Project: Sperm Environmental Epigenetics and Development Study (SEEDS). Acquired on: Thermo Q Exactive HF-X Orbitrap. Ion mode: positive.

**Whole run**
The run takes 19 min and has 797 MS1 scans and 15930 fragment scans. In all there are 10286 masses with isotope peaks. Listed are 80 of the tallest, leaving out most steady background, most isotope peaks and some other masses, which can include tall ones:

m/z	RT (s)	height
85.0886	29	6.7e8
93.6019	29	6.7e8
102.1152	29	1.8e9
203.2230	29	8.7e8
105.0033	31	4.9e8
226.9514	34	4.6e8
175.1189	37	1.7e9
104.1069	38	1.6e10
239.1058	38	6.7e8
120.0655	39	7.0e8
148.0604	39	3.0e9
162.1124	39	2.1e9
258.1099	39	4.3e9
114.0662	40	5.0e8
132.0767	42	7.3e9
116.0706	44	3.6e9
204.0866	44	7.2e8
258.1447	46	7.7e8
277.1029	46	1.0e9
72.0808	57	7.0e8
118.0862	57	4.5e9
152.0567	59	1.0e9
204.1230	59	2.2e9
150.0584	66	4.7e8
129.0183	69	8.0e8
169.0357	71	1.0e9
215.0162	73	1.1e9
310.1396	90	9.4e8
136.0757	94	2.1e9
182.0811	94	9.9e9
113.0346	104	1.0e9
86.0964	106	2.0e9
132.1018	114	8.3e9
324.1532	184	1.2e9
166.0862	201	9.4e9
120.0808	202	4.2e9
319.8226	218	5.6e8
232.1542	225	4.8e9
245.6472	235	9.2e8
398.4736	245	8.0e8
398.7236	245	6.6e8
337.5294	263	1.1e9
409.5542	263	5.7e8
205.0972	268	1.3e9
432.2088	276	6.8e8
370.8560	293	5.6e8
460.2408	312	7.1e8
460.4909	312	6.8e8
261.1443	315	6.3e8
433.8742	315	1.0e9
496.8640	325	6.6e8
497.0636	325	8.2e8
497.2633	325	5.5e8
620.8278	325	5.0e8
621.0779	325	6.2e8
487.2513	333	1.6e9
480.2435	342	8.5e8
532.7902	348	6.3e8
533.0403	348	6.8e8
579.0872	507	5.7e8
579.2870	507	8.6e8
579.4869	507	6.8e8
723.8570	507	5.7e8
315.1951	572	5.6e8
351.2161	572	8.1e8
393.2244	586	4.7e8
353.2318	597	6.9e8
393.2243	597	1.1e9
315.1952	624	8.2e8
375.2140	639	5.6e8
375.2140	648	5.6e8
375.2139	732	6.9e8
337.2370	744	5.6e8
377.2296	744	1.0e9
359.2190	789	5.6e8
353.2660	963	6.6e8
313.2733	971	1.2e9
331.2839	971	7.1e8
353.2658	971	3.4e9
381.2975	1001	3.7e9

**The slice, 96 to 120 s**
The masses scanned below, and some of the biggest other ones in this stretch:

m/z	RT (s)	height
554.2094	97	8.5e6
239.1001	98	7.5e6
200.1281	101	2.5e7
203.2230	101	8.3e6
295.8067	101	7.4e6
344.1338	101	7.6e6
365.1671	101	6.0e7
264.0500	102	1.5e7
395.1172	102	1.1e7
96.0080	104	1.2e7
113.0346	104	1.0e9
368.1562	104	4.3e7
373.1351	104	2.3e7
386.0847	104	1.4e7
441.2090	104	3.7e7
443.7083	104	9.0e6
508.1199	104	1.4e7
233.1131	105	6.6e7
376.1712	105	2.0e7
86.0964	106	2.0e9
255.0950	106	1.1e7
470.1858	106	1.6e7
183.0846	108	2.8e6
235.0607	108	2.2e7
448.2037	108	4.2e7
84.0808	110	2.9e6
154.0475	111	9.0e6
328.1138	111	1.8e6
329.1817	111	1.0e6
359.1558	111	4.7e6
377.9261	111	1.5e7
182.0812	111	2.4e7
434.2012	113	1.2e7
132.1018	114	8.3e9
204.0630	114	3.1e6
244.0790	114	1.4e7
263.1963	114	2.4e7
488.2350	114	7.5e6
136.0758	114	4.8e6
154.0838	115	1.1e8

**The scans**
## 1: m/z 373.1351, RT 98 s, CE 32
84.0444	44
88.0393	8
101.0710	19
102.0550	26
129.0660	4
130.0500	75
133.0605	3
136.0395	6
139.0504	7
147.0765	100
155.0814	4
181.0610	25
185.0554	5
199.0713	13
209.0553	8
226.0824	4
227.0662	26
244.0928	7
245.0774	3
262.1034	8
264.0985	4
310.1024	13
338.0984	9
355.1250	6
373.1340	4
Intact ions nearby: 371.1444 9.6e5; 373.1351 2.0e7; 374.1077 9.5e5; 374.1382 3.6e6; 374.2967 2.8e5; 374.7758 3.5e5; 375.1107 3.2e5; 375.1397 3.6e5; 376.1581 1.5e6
The ion is C14H21N4O8+.
Fragment ions: 84.0444: C4H6NO+; 88.0393: C3H6NO2+; 101.0710: C4H9N2O+; 102.0550: C4H8NO2+; 129.0660: C5H9N2O2+; 130.0500: C5H8NO3+; 136.0395: C7H6NO2+; 139.0504: C6H7N2O2+; 147.0765: C5H11N2O3+; 181.0610: C8H9N2O3+; 185.0554: C7H9N2O4+; 199.0713: C8H11N2O4+; 209.0553: C9H9N2O4+; 226.0824: C9H12N3O4+; 227.0662: C9H11N2O5+; 244.0928: C9H14N3O5+; 262.1034: C9H16N3O6+; 338.0984: C14H16N3O7+ (loss of H2O + NH3); 355.1250: C14H19N4O7+ (loss of H2O); 373.1340: precursor

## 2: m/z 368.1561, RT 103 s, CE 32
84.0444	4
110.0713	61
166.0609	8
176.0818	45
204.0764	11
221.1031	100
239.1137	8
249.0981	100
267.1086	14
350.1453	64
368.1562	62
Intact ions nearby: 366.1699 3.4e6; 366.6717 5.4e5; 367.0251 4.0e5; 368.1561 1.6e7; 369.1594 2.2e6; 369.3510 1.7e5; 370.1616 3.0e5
The ion is C15H22N5O6+.
Ranked candidates: CC(O)C(NC(=O)C(Cc1cnc[nH]1)NC(=O)C(N)CCC(=O)O)C(=O)O as [M+H-H2O]+: 0.18; O=C1CCC(C(=O)NC(Cc2cnc[nH]2)C(=O)NC(CCO)C(=O)O)N1 as [M+H]+ (in silico): 0.03; something else: 0.79
Fragment ions: 110.0713: C5H8N3+; 166.0609: C7H8N3O2+; 176.0818: C9H10N3O+; 204.0764: C10H10N3O2+; 221.1031: C10H13N4O2+; 239.1137: C10H15N4O3+; 249.0981: C11H13N4O3+; 267.1086: C11H15N4O4+; 350.1453: C15H20N5O5+ (loss of H2O); 368.1562: precursor

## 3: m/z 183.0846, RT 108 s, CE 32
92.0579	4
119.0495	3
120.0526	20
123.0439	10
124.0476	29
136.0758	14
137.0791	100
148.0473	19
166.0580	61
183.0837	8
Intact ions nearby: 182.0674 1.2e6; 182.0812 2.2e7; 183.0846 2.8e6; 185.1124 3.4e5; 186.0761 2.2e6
The ion is C9H12NO3+. What was isolated is the M+1 isotope of that ion.

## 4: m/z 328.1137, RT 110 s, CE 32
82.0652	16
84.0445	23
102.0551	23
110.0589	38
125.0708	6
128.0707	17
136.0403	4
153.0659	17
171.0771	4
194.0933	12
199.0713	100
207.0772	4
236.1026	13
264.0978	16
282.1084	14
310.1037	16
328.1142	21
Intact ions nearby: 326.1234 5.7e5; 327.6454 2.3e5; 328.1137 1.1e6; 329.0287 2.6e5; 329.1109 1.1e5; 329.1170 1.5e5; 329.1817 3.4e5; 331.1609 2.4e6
The ion is C13H18N3O7+.
Fragment ions: 82.0652: C5H8N+; 84.0445: C4H6NO+; 102.0551: C4H8NO2+; 125.0708: C6H9N2O+; 128.0707: C6H10NO2+; 136.0403: C7H6NO2+; 153.0659: C7H9N2O2+; 171.0771: C7H11N2O3+; 194.0933: C9H12N3O2+; 199.0713: C8H11N2O4+; 236.1026: C11H14N3O3+ (loss of C2H4O4); 264.0978: C12H14N3O4+ (loss of CH2O2 + H2O); 282.1084: C12H16N3O5+ (loss of CH2O2); 310.1037: C13H16N3O6+ (loss of H2O); 328.1142: precursor

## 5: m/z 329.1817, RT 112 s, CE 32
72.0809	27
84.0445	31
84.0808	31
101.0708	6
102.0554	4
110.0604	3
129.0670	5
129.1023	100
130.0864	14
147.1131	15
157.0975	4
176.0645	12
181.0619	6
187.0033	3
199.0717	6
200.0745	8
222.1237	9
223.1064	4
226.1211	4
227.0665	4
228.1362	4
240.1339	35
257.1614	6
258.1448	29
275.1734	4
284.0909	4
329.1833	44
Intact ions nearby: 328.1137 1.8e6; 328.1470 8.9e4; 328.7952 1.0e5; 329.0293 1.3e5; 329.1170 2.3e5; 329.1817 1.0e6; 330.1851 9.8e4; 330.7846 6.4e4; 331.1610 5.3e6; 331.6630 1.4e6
The ion is C14H25N4O5+.
Fragment ions: 72.0809: C4H10N+; 84.0445: C4H6NO+; 84.0808: C5H10N+; 101.0708: C4H9N2O+; 129.1023: C6H13N2O+; 130.0864: C6H12NO2+; 147.1131: C6H15N2O2+; 181.0619: C8H9N2O3+; 199.0717: C8H11N2O4+; 222.1237: C11H16N3O2+; 240.1339: C11H18N3O3+ (loss of C3H7NO2); 257.1614: C11H21N4O3+ (loss of C3H4O2); 258.1448: C11H20N3O4+ (loss of C3H5NO); 329.1833: precursor

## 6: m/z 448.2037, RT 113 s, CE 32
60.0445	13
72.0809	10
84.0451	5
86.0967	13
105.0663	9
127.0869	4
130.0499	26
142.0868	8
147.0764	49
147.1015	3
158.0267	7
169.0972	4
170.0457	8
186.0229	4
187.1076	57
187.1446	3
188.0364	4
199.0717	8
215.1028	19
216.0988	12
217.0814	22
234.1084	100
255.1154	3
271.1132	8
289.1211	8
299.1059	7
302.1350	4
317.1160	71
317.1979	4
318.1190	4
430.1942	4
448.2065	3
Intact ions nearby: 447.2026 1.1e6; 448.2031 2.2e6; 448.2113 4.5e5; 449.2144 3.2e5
Likely formula C17H29N5O9 ([M+H]+, ion C17H30N5O9+).
Ranked candidates for C17H29N5O9 [M+H]+: CC(C)C(NC(=O)C(N)CC(=O)O)C(=O)NC(CO)C(=O)NC(CCC(N)=O)C(=O)O (in silico): 0.21; something else: 0.79
Fragment ions: 60.0445: C2H6NO+; 72.0809: C4H10N+; 84.0451: C4H6NO+; 86.0967: C5H12N+; 105.0663: C3H9N2O2+; 127.0869: C6H11N2O+; 130.0499: C5H8NO3+; 142.0868: C7H12NO2+; 147.0764: C5H11N2O3+; 187.1076: C8H15N2O3+; 199.0717: C8H11N2O4+; 215.1028: C9H15N2O4+; 216.0988: C8H14N3O4+; 217.0814: C8H13N2O5+; 234.1084: C8H16N3O5+; 271.1132: C8H19N2O8+; 302.1350: C12H20N3O6+; 430.1942: C17H28N5O8+ (loss of H2O); 448.2065: precursor

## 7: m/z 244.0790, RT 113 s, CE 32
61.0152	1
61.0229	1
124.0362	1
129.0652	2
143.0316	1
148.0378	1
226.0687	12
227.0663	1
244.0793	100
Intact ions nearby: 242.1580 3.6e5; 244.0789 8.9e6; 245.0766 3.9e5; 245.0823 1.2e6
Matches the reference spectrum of N-acetylglucosamine. Formula C8H15NO6, ion [M+Na]+, structure OC1C(CO)OC(O)C(N=C(C)O)C1O. Could also be N-Acetyl-D-Mannosamine (CC(O)=NC(C=O)C(O)C(O)C(O)CO).
Fragment ions: 124.0362: C4H7NNaO2+; 143.0316: C4H8NaO4+; 226.0687: C8H13NNaO5+ (loss of H2O); 244.0793: precursor

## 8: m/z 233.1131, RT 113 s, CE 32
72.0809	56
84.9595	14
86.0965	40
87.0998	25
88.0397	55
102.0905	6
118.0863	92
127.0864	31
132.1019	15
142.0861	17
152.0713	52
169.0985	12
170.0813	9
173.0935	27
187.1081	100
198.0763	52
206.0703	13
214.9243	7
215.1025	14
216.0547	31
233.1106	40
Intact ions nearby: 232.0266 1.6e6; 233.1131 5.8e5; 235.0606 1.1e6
Likely formula C9H16N2O5 ([M+H]+, ion C9H17N2O5+).
Ranked candidates for C9H16N2O5 [M+H]+: Aspartyl-Valine, CC(C)C(NC(=O)C(N)CC(=O)O)C(=O)O: 0.18; something else: 0.82
Fragment ions: 72.0809: C4H10N+; 86.0965: C5H12N+; 88.0397: C3H6NO2+; 102.0905: C5H12NO+; 118.0863: C5H12NO2+; 127.0864: C6H11N2O+; 132.1019: C6H14NO2+; 142.0861: C7H12NO2+ (loss of C2H5NO3); 152.0713: C8H10NO2+; 170.0813: C8H12NO3+ (loss of CH5NO2); 187.1081: C8H15N2O3+ (loss of CH2O2); 198.0763: C9H12NO4+ (loss of H2O + NH3); 215.1025: C9H15N2O4+ (loss of H2O); 233.1106: precursor

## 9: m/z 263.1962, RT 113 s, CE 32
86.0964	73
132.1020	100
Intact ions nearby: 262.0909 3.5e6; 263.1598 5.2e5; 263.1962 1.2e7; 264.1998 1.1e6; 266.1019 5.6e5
The ion is C12H27N2O4+. Likely class: Carboxylic acids and derivatives.
Fragment ions: 86.0964: C5H12N+; 132.1020: C6H14NO2+

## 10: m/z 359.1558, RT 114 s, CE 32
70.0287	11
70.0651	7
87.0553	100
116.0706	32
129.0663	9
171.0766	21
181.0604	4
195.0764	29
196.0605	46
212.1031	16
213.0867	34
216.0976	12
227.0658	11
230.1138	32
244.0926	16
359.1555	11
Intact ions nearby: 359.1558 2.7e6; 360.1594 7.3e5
Likely formula C14H22N4O7 ([M+H]+, ion C14H23N4O7+).
Ranked candidates for C14H22N4O7 [M+H]+: Glu-Asn-Pro, NC(=O)CC(NC(=O)C(N)CCC(=O)O)C(=O)N1CCCC1C(=O)O: 0.07; NC(=O)CC(NC(=O)CCC(N)C(=O)O)C(=O)N1CCCC1C(=O)O (in silico): 0.06; something else: 0.87
Fragment ions: 70.0287: C3H4NO+; 70.0651: C4H8N+; 87.0553: C3H7N2O+; 116.0706: C5H10NO2+; 129.0663: C5H9N2O2+; 171.0766: C7H11N2O3+; 195.0764: C9H11N2O3+; 196.0605: C9H10NO4+; 212.1031: C9H14N3O3+; 213.0867: C9H13N2O4+; 216.0976: C8H14N3O4+; 227.0658: C9H11N2O5+; 230.1138: C9H16N3O4+; 244.0926: C9H14N3O5+; 359.1555: precursor

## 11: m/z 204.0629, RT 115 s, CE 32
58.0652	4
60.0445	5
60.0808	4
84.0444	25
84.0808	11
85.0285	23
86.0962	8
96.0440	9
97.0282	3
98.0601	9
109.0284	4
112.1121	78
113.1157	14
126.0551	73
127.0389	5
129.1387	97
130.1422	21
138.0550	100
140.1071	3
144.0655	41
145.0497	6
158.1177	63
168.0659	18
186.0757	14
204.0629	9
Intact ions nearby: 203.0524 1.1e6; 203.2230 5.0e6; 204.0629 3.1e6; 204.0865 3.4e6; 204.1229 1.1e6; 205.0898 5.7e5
Tyrosine, NC(Cc1ccc(O)cc1)C(=O)O; C9H11NO3, [M+Na]+. No standard was run. Likely class: Carboxylic acids and derivatives. This ion alone may not settle the call.
Fragment ions: 60.0445: C2H6NO+; 84.0444: C4H6NO+; 84.0808: C5H10N+; 85.0285: C4H5O2+; 96.0440: C5H6NO+; 98.0601: C5H8NO+; 109.0284: C6H5O2+ (loss of C3H6NNaO); 126.0551: C6H8NO2+ (loss of C3H3NaO); 127.0389: C6H7O3+ (loss of C3H4NNa); 138.0550: C7H8NO2+ (loss of C2H3NaO); 144.0655: C6H10NO3+ (loss of C3HNa); 168.0659: C8H10NO3+ (loss of CHNa); 204.0629: precursor

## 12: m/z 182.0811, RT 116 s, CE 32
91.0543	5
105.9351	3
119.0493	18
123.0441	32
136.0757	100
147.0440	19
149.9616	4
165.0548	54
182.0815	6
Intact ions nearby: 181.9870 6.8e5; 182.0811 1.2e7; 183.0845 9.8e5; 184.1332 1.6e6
Tyrosine, C9H11NO3, [M+H]+, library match (level 2). SMILES NC(Cc1ccc(O)cc1)C(=O)O.
Fragment ions: 91.0543: C7H7+ (loss of C2H5NO3); 119.0493: C8H7O+ (loss of CH5NO2); 123.0441: C7H7O2+ (loss of C2H5NO); 136.0757: C8H10NO+ (loss of CH2O2); 147.0440: C9H7O2+ (loss of H2O + NH3); 165.0548: C9H9O3+ (loss of NH3); 182.0815: precursor

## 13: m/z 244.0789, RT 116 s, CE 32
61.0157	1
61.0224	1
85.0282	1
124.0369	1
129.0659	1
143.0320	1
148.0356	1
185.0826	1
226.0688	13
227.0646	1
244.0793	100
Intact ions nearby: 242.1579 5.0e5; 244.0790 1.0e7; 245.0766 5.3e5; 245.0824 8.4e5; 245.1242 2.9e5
Level 2: N-acetylglucosamine | C8H15NO6 | [M+Na]+ | CC(O)=NC1C(O)OC(CO)C(O)C1O The isomer N-Acetyl-D-Mannosamine (CC(O)=NC(C=O)C(O)C(O)C(O)CO) fits about as well.
Fragment ions: 124.0369: C4H7NNaO2+; 143.0320: C4H8NaO4+; 226.0688: C8H13NNaO5+ (loss of H2O); 244.0793: precursor

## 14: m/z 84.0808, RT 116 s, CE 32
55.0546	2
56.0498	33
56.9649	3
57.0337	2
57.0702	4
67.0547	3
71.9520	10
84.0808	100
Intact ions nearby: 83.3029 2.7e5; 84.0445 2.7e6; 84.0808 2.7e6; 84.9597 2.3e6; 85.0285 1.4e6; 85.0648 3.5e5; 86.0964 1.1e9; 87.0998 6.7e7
The ion is C5H10N+.
Ranked candidates: Prolinol, OCC1CCCN1 as [M+H-H2O]+: 0.07; piperidin-3-ol, OC1CCCNC1 as [M+H-H2O]+: 0.07; Tetrahydropyridine, C1=CNCCC1 as [M+H]+: 0.05; something else: 0.81
Fragment ions: 55.0546: C4H7+ (loss of CH3N); 56.0498: C3H6N+ (loss of C2H4); 57.0702: C4H9+ (loss of HCN); 67.0547: C5H7+ (loss of NH3); 84.0808: precursor

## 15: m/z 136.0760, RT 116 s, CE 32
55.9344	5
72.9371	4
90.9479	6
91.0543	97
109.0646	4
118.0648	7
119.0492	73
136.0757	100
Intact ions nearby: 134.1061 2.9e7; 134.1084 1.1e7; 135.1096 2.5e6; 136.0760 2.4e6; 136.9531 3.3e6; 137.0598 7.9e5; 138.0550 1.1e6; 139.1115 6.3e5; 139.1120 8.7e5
The ion is C8H10NO+. Possibly formed in the source.
Fragment ions: 91.0543: C7H7+ (loss of CH3NO); 118.0648: C8H8N+ (loss of H2O); 119.0492: C8H7O+ (loss of NH3); 136.0757: precursor

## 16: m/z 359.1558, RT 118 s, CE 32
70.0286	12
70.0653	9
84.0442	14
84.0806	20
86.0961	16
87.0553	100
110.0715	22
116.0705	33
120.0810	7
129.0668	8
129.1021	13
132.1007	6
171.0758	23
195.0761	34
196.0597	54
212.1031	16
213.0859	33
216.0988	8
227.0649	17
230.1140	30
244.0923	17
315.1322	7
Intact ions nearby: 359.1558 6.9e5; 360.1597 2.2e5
Likely formula C14H22N4O7 ([M+H]+, ion C14H23N4O7+).
Ranked candidates for C14H22N4O7 [M+H]+: Glu-Asn-Pro, NC(=O)CC(NC(=O)C(N)CCC(=O)O)C(=O)N1CCCC1C(=O)O: 0.07; NC(=O)CC(NC(=O)CCC(N)C(=O)O)C(=O)N1CCCC1C(=O)O (in silico): 0.06; something else: 0.87
Fragment ions: 70.0286: C3H4NO+; 70.0653: C4H8N+; 84.0442: C4H6NO+; 84.0806: C5H10N+; 86.0961: C5H12N+; 87.0553: C3H7N2O+; 110.0715: C5H8N3+; 116.0705: C5H10NO2+; 120.0810: C8H10N+; 129.0668: C5H9N2O2+; 129.1021: C6H13N2O+; 171.0758: C7H11N2O3+; 195.0761: C9H11N2O3+; 196.0597: C9H10NO4+; 212.1031: C9H14N3O3+; 216.0988: C8H14N3O4+; 230.1140: C9H16N3O4+; 244.0923: C9H14N3O5+

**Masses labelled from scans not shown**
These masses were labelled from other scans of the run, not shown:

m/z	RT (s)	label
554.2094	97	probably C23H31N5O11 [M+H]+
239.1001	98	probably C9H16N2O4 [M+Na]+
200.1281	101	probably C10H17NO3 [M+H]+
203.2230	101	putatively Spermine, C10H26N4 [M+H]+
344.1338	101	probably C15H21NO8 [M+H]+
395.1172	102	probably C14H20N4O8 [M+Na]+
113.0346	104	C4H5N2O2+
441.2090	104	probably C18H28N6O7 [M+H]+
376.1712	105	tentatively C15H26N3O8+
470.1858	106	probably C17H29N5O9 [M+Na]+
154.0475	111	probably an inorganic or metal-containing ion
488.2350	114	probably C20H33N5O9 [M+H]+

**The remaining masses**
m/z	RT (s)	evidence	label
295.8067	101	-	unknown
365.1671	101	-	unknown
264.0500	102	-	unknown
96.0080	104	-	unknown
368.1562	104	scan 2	C15H22N5O6+
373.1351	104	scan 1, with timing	probably [M+H]+ of the molecule that gives 395.1172 (C14H20N4O8)
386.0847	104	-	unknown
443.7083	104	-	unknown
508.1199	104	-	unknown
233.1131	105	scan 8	probably C9H16N2O5 [M+H]+
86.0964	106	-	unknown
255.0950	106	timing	probably [M+Na]+ of the molecule that gives 233.1131 (C9H16N2O5)
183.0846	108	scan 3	perhaps an isotope peak of C9H12NO3+
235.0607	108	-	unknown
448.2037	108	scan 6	probably C17H29N5O9 [M+H]+
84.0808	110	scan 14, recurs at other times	C5H10N+ (perhaps background, or a peak's tail)
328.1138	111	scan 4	C13H18N3O7+
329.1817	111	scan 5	C14H25N4O5+
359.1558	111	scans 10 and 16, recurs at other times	probably C14H22N4O7 [M+H]+ (perhaps background, or a peak's tail)
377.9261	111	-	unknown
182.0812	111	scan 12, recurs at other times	putatively Tyrosine, C9H11NO3 [M+H]+ (perhaps background, or a peak's tail)
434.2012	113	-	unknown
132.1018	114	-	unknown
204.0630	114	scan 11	likely Tyrosine, C9H11NO3 [M+Na]+
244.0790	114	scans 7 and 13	putatively N-acetylglucosamine or an isomer, C8H15NO6 [M+Na]+
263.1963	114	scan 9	C12H27N2O4+
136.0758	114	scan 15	C8H10NO+
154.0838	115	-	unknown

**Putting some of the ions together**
- At 102 s, 2 masses probably come from one molecule, C14H20N4O8: 395.1172 [M+Na]+ and 373.1351 [M+H]+.
- At 105 s, 2 masses probably come from one molecule, C9H16N2O5: 233.1131 [M+H]+ and 255.0950 [M+Na]+.